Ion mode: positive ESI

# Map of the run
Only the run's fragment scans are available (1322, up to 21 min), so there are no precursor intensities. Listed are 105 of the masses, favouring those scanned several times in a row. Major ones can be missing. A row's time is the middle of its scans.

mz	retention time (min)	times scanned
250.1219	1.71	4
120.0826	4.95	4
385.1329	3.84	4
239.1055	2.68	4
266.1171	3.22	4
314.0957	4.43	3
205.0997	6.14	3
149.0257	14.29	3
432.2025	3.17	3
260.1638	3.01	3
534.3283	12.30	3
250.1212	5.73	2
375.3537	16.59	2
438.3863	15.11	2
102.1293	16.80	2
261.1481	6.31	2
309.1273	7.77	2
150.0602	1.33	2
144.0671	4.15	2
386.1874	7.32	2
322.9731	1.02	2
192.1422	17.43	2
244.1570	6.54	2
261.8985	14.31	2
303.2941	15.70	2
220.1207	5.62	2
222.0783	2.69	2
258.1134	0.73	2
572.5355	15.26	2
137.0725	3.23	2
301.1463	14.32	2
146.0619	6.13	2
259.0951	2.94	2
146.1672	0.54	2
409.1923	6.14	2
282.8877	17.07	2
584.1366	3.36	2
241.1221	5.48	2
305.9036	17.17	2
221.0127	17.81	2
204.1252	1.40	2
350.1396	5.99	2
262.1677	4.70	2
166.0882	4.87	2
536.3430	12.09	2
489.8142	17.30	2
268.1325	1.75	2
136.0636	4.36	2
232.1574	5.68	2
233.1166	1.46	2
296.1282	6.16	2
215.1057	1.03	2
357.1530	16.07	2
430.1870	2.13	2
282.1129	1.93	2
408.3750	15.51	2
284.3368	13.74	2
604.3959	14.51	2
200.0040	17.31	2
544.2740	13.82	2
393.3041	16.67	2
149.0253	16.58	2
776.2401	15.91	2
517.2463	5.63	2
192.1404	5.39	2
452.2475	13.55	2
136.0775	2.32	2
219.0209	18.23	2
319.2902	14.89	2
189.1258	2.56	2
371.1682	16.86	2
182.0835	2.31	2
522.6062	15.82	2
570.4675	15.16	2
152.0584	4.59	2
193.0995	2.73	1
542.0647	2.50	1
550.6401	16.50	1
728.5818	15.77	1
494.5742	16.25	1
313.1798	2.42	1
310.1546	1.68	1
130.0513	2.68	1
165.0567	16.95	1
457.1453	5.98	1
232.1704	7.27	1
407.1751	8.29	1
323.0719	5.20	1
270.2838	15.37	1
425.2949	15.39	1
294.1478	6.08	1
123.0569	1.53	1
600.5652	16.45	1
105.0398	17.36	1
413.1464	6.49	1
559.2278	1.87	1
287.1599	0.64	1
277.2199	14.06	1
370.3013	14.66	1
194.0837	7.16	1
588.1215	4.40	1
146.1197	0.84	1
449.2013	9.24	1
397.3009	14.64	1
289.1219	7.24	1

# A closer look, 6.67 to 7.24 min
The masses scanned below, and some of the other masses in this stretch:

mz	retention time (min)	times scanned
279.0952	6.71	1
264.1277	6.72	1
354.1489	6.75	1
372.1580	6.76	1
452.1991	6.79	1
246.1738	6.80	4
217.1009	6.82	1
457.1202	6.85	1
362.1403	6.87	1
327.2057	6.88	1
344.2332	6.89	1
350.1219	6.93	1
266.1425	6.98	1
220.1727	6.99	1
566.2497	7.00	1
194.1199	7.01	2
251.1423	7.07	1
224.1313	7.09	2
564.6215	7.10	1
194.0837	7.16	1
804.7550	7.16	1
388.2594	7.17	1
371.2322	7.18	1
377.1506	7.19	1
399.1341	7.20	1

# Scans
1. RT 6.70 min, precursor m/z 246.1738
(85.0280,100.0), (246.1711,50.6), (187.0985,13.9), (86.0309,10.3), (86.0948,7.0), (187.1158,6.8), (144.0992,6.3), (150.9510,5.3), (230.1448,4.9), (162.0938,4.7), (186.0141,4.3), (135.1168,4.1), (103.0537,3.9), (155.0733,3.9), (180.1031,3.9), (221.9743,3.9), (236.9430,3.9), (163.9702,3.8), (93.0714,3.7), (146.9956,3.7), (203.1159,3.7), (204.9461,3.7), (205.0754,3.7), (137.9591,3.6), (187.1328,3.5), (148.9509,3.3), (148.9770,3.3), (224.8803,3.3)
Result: Assigned ions: 187.0985 C9H15O4+, 135.1168 C10H15+, 86.0948 C5H12N+, 85.0280 C4H5O2+. Best ion formula, uncertain: C12H24NO4+. (p = 0.83)

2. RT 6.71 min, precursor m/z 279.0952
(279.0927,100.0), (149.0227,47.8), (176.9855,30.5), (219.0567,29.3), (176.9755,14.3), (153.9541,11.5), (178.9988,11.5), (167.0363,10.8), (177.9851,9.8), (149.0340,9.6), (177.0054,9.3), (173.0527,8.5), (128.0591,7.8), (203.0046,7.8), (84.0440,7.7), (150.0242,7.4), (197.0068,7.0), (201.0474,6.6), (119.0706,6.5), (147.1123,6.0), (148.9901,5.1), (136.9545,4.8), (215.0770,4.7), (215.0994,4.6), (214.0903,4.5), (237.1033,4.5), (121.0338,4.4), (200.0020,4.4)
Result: Best ion formula, uncertain: C18H16OP+. A better scan would help confirm this. Much of the strong signal is not assigned to this ion.

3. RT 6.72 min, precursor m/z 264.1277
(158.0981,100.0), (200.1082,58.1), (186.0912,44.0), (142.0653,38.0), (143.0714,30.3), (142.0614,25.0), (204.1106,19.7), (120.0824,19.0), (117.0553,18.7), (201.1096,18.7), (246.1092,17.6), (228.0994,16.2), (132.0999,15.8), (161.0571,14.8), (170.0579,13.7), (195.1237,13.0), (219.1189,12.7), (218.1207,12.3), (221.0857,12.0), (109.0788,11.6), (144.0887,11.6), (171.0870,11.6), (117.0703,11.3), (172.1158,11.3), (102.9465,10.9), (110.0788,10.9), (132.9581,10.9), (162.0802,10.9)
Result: Best ion formula, uncertain: C14H18NO4+. A better scan would help confirm this. (p = 0.61)

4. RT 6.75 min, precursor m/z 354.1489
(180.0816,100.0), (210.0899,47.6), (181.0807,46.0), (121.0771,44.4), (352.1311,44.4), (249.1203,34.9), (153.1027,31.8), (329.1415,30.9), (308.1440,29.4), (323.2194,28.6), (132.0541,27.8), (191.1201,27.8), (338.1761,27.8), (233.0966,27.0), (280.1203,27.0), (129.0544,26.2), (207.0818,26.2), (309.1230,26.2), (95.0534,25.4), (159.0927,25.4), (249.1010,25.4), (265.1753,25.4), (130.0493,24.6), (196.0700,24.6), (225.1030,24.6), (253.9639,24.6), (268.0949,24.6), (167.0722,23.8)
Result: Precursor loses CH3NO to 309.1230, C5H7NO3 to 225.1030.

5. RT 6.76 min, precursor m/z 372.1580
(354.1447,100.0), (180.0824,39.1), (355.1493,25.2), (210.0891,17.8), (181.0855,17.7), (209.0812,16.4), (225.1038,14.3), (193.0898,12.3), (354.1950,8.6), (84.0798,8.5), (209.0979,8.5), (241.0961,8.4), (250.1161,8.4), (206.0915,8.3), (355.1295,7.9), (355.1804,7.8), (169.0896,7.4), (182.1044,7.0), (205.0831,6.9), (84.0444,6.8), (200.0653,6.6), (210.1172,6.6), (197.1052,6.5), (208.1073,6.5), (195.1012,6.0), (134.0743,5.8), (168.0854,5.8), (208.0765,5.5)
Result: Fragment formulas: 354.1447 C19H20N3O4+, 225.1038 C14H13N2O+, 209.0812 C11H13O4+, 180.0824 C13H10N+. Best ion formula, uncertain: C19H22N3O5+. (p = 0.54)

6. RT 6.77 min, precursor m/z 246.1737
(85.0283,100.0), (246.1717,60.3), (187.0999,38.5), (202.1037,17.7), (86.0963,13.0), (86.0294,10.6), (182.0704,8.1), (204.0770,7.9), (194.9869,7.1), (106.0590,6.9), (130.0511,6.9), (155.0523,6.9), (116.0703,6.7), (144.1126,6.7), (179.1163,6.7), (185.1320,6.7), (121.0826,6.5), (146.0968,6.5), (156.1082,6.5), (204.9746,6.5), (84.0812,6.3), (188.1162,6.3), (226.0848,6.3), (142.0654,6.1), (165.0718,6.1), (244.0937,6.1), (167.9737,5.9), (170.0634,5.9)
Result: Best ion formula, uncertain: C12H24NO4+. (p = 0.79)

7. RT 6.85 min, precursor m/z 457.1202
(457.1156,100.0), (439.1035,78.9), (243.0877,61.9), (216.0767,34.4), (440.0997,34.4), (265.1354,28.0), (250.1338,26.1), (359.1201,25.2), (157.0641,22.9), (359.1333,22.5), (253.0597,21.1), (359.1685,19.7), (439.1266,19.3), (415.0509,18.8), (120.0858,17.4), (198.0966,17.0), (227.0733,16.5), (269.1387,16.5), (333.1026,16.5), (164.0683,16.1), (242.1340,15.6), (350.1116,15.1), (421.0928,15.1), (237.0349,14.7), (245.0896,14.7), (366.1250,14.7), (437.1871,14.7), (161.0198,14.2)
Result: Fragments: 439.1035 C17H20N4O8P+, 421.0928 C17H18N4O7P+, 366.1250 C16H21N3O5P+, 359.1333 C17H19N4O5+, 198.0966 C6H16NO6+. [M+H]+ of C17H21N4O9P; best candidate, uncertain: flavin mononucleotide, Cc1cc2nc3c(O)nc(=O)nc-3n(CC(O)C(O)C(O)COP(=O)(O)O)c2cc1C. (p = 0.58).
Structure candidates for C17H21N4O9P [M+H]+, most likely first:
- flavin mononucleotide, Cc1cc2nc3c(O)nc(=O)nc-3n(CC(O)C(O)C(O)COP(=O)(O)O)c2cc1C 0.58
- other 0.42

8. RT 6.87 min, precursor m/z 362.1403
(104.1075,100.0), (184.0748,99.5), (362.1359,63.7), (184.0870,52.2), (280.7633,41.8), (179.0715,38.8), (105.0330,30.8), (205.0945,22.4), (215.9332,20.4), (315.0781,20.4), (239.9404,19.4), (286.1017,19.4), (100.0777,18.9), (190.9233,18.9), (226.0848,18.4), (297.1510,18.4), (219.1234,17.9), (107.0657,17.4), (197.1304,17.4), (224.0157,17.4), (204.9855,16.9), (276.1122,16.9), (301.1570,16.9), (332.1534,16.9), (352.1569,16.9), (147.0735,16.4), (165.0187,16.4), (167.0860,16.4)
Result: Small ions: 104.1075 C5H14NO+. Commonly read as 104.1075 (choline), though other structures fit.

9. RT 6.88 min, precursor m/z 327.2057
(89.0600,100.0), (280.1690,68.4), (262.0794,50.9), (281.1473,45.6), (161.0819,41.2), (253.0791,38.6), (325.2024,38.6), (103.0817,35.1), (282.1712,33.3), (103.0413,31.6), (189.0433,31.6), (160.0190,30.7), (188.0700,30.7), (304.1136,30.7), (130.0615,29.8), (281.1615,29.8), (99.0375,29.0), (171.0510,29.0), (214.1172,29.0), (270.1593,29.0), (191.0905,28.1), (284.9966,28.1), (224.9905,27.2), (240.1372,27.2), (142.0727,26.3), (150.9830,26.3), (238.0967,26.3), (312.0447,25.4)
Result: Precursor loses C2H6O to 281.1615. Small ions: 89.0600 C4H9O2+. Commonly read as 89.0600 (polyethylene glycol unit), though other structures fit.

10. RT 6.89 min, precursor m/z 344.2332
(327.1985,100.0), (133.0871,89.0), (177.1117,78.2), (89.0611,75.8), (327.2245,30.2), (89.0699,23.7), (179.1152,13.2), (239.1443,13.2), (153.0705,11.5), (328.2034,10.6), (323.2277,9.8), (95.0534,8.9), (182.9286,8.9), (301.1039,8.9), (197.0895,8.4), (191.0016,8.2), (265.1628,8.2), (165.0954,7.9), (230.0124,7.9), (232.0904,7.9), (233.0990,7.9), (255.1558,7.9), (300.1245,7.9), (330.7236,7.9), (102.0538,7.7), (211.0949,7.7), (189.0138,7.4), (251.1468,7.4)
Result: Assigned product ions: 153.0705 C12H9+, 102.0538 C4H8NO2+, 89.0699 C3H9N2O+. Best ion formula, uncertain: C18H31N3NaO2+. (p = 0.68)

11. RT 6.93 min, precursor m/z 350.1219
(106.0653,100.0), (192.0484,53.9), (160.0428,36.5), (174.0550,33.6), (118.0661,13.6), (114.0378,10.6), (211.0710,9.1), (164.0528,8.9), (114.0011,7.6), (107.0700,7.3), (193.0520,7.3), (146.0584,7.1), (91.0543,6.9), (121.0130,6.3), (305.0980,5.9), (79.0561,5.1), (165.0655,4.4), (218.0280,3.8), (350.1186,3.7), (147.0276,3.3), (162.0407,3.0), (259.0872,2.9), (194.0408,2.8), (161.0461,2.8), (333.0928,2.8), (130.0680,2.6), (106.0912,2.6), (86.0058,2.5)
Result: Fragments: 192.0484 C10H10NOS+, 174.0550 C10H8NO2+, 160.0428 C6H10NO2S+, 106.0653 C7H8N+. Ampicillin, CC1(C)SC2C(NC(=O)C(N)c3ccccc3)C(=O)N2C1C(=O)O or a close isomer (C16H19N3O4S, [M+H]+). (p = 0.95) Class: Lactams.

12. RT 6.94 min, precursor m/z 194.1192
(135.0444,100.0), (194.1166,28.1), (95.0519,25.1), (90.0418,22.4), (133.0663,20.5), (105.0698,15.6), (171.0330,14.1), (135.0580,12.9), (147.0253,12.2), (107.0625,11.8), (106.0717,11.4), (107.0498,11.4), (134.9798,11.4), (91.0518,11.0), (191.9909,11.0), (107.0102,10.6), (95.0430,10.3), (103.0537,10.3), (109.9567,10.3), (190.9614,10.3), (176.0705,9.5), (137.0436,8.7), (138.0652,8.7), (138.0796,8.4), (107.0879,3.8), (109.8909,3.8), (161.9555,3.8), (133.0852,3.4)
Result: Peaks explained: 135.0444 C8H7O2+, 133.0663 C9H9O+. Composition C11H16NO2+; not identified further.

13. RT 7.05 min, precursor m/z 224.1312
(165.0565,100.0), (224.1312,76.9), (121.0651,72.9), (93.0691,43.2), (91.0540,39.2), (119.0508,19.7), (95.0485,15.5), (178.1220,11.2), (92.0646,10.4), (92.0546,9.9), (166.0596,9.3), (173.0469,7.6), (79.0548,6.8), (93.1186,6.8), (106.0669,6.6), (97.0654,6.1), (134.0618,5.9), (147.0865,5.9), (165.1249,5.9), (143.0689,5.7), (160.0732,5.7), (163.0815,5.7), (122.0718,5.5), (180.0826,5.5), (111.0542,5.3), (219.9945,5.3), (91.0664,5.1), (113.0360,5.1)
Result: Fragment formulas: 165.0565 C9H9O3+, 121.0651 C8H9O+, 93.0691 C7H9+. Composition C12H18NO3+; not identified further. (p = 1.00)

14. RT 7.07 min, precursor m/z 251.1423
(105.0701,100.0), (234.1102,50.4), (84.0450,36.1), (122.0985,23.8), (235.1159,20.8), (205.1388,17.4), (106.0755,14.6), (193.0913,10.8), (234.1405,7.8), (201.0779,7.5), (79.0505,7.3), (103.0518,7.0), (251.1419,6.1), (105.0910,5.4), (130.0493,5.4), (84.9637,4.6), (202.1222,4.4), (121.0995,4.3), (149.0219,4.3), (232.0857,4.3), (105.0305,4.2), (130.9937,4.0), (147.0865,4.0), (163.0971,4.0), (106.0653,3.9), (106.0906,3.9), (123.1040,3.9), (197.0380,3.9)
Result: Peaks explained: 234.1102 C13H16NO3+, 105.0701 C8H9+, 103.0518 C3H7N2O2+, 84.0450 C4H6NO+. C13H19N2O3+; most likely C13H18N2O3 as [M+H]+. No structure assigned. (p = 0.83).
Structure candidates for C13H18N2O3 [M+H]+, most likely first:
- 2-amino-5-oxo-5-(2-phenylethylamino)pentanoic acid, NC(CCC(=O)NCCc1ccccc1)C(=O)O (in silico) 0.05
- 5-amino-5-oxo-2-(2-phenylethylamino)pentanoic acid, NC(=O)CCC(NCCc1ccccc1)C(=O)O 0.05
- other 0.90

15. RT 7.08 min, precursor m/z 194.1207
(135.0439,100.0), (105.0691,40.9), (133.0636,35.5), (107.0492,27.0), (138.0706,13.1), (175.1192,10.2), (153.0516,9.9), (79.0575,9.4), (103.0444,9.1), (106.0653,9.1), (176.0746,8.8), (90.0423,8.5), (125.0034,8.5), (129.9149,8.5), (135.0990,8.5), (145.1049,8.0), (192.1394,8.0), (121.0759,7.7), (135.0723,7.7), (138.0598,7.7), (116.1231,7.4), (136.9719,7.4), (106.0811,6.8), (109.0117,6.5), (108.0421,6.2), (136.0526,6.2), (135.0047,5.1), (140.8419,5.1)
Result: Assigned ions: 135.0439 C8H7O2+, 133.0636 C9H9O+, 107.0492 C7H7O+, 105.0691 C8H9+. Composition C11H16NO2+; not identified further. (p = 0.98)

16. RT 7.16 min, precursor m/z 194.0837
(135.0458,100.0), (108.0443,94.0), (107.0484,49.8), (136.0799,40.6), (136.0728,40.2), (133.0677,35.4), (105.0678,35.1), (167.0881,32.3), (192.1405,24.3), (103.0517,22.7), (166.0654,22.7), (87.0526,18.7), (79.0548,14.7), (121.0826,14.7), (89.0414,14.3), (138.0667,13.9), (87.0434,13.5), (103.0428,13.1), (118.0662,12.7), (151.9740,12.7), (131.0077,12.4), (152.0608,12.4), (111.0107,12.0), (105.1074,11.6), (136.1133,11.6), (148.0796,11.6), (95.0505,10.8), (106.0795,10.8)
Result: Fragment formulas: 135.0458 C8H7O2+, 108.0443 C6H6NO+, 107.0484 C7H7O+. Best ion formula, uncertain: C10H12NO3+.

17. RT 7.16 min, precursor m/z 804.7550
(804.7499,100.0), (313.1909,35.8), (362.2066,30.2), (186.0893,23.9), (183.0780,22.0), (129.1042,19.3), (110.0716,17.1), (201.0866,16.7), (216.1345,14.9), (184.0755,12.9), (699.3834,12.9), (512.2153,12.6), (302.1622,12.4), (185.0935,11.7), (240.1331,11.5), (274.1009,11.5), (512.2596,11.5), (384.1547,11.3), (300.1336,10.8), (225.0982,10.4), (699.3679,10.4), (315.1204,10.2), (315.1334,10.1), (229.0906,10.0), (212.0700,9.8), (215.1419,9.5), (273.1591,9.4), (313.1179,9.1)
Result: Small ions: 129.1042 C6H13N2O+.

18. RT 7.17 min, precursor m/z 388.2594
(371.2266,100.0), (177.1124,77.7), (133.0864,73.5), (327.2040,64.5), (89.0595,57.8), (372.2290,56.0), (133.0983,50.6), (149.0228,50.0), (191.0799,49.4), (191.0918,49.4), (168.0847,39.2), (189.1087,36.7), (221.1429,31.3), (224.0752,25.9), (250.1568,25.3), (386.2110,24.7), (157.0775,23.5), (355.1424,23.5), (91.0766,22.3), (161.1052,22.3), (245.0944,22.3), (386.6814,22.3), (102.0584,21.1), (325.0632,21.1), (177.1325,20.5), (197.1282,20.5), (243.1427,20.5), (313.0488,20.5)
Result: Best ion formula, uncertain: C16H38NO9+. The call may need more than this one scan.

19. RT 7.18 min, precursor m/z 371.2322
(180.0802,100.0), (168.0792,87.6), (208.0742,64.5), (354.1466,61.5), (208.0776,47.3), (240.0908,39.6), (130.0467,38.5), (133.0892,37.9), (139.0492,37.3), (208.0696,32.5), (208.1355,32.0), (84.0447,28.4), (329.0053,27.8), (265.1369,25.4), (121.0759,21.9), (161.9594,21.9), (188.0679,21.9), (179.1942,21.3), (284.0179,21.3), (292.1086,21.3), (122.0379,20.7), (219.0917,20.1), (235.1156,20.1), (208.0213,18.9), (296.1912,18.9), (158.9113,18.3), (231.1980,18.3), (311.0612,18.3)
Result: No confident match or formula.

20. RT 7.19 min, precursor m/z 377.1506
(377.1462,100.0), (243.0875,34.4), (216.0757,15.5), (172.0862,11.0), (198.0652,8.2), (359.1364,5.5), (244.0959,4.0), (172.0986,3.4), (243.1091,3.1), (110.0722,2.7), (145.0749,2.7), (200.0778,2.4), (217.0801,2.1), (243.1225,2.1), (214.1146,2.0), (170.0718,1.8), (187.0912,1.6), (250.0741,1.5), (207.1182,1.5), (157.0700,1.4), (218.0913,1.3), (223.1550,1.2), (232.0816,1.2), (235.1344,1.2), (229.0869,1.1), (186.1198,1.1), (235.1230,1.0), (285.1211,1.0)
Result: Assigned product ions: 216.0757 C11H10N3O2+, 198.0652 C11H8N3O+, 172.0862 C10H10N3+. Likely Riboflavin, Cc1cc2nc3c(=O)[nH]c(=O)nc-3n(CC(O)C(O)C(O)CO)c2cc1C (C17H20N4O6, [M+H]+). (p = 0.90). Class: Pteridines and derivatives.
Structure candidates for C17H20N4O6 [M+H]+, most likely first:
- Riboflavin, Cc1cc2nc3c(=O)[nH]c(=O)nc-3n(CC(O)C(O)C(O)CO)c2cc1C 0.90
- other 0.10

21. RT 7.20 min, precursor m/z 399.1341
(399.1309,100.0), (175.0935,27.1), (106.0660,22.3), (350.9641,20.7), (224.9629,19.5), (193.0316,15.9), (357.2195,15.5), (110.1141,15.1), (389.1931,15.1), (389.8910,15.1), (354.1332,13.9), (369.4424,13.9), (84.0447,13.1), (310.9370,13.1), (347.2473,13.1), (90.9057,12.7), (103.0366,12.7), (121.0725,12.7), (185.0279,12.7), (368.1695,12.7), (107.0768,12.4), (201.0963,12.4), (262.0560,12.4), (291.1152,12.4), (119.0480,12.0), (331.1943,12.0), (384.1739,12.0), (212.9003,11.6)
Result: Elutes with scan 20, and the two masses fit one molecule, C17H20N4O6, as [M+H]+ there and [M+Na]+ here. That would make the ion C17H20N4NaO6+.

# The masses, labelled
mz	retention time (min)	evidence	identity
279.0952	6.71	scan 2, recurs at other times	tentatively C18H16OP+ (the spectrum may be mixed) (perhaps background, or a peak's tail)
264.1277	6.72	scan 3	tentatively C14H18NO4+
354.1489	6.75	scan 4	not assigned
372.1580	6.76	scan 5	tentatively C19H22N3O5+
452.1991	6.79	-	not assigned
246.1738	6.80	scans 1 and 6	tentatively C12H24NO4+
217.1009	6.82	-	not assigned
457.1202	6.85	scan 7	tentatively flavin mononucleotide, C17H21N4O9P [M+H]+
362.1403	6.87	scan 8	not assigned
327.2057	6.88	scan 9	not assigned
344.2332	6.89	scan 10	tentatively C18H31N3NaO2+
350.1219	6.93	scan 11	Ampicillin or an isomer, C16H19N3O4S [M+H]+
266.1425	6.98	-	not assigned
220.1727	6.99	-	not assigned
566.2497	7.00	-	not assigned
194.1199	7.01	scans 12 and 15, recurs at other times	probably C11H16NO2+ (perhaps background, or a peak's tail)
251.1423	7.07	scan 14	probably C13H18N2O3 [M+H]+
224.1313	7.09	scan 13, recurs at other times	C12H18NO3+ (perhaps background, or a peak's tail)
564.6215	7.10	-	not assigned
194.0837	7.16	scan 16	tentatively C10H12NO3+
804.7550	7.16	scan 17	not assigned
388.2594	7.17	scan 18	tentatively C16H38NO9+, in a PEG-type series, so probably a contaminant
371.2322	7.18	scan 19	not assigned
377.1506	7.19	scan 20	likely Riboflavin, C17H20N4O6 [M+H]+
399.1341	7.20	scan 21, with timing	probably [M+Na]+ of the molecule that gives 377.1506 (likely Riboflavin)

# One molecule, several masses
- At 7.19 min, 2 masses probably come from one molecule, likely Riboflavin (C17H20N4O6): 377.1506 [M+H]+ and 399.1341 [M+Na]+.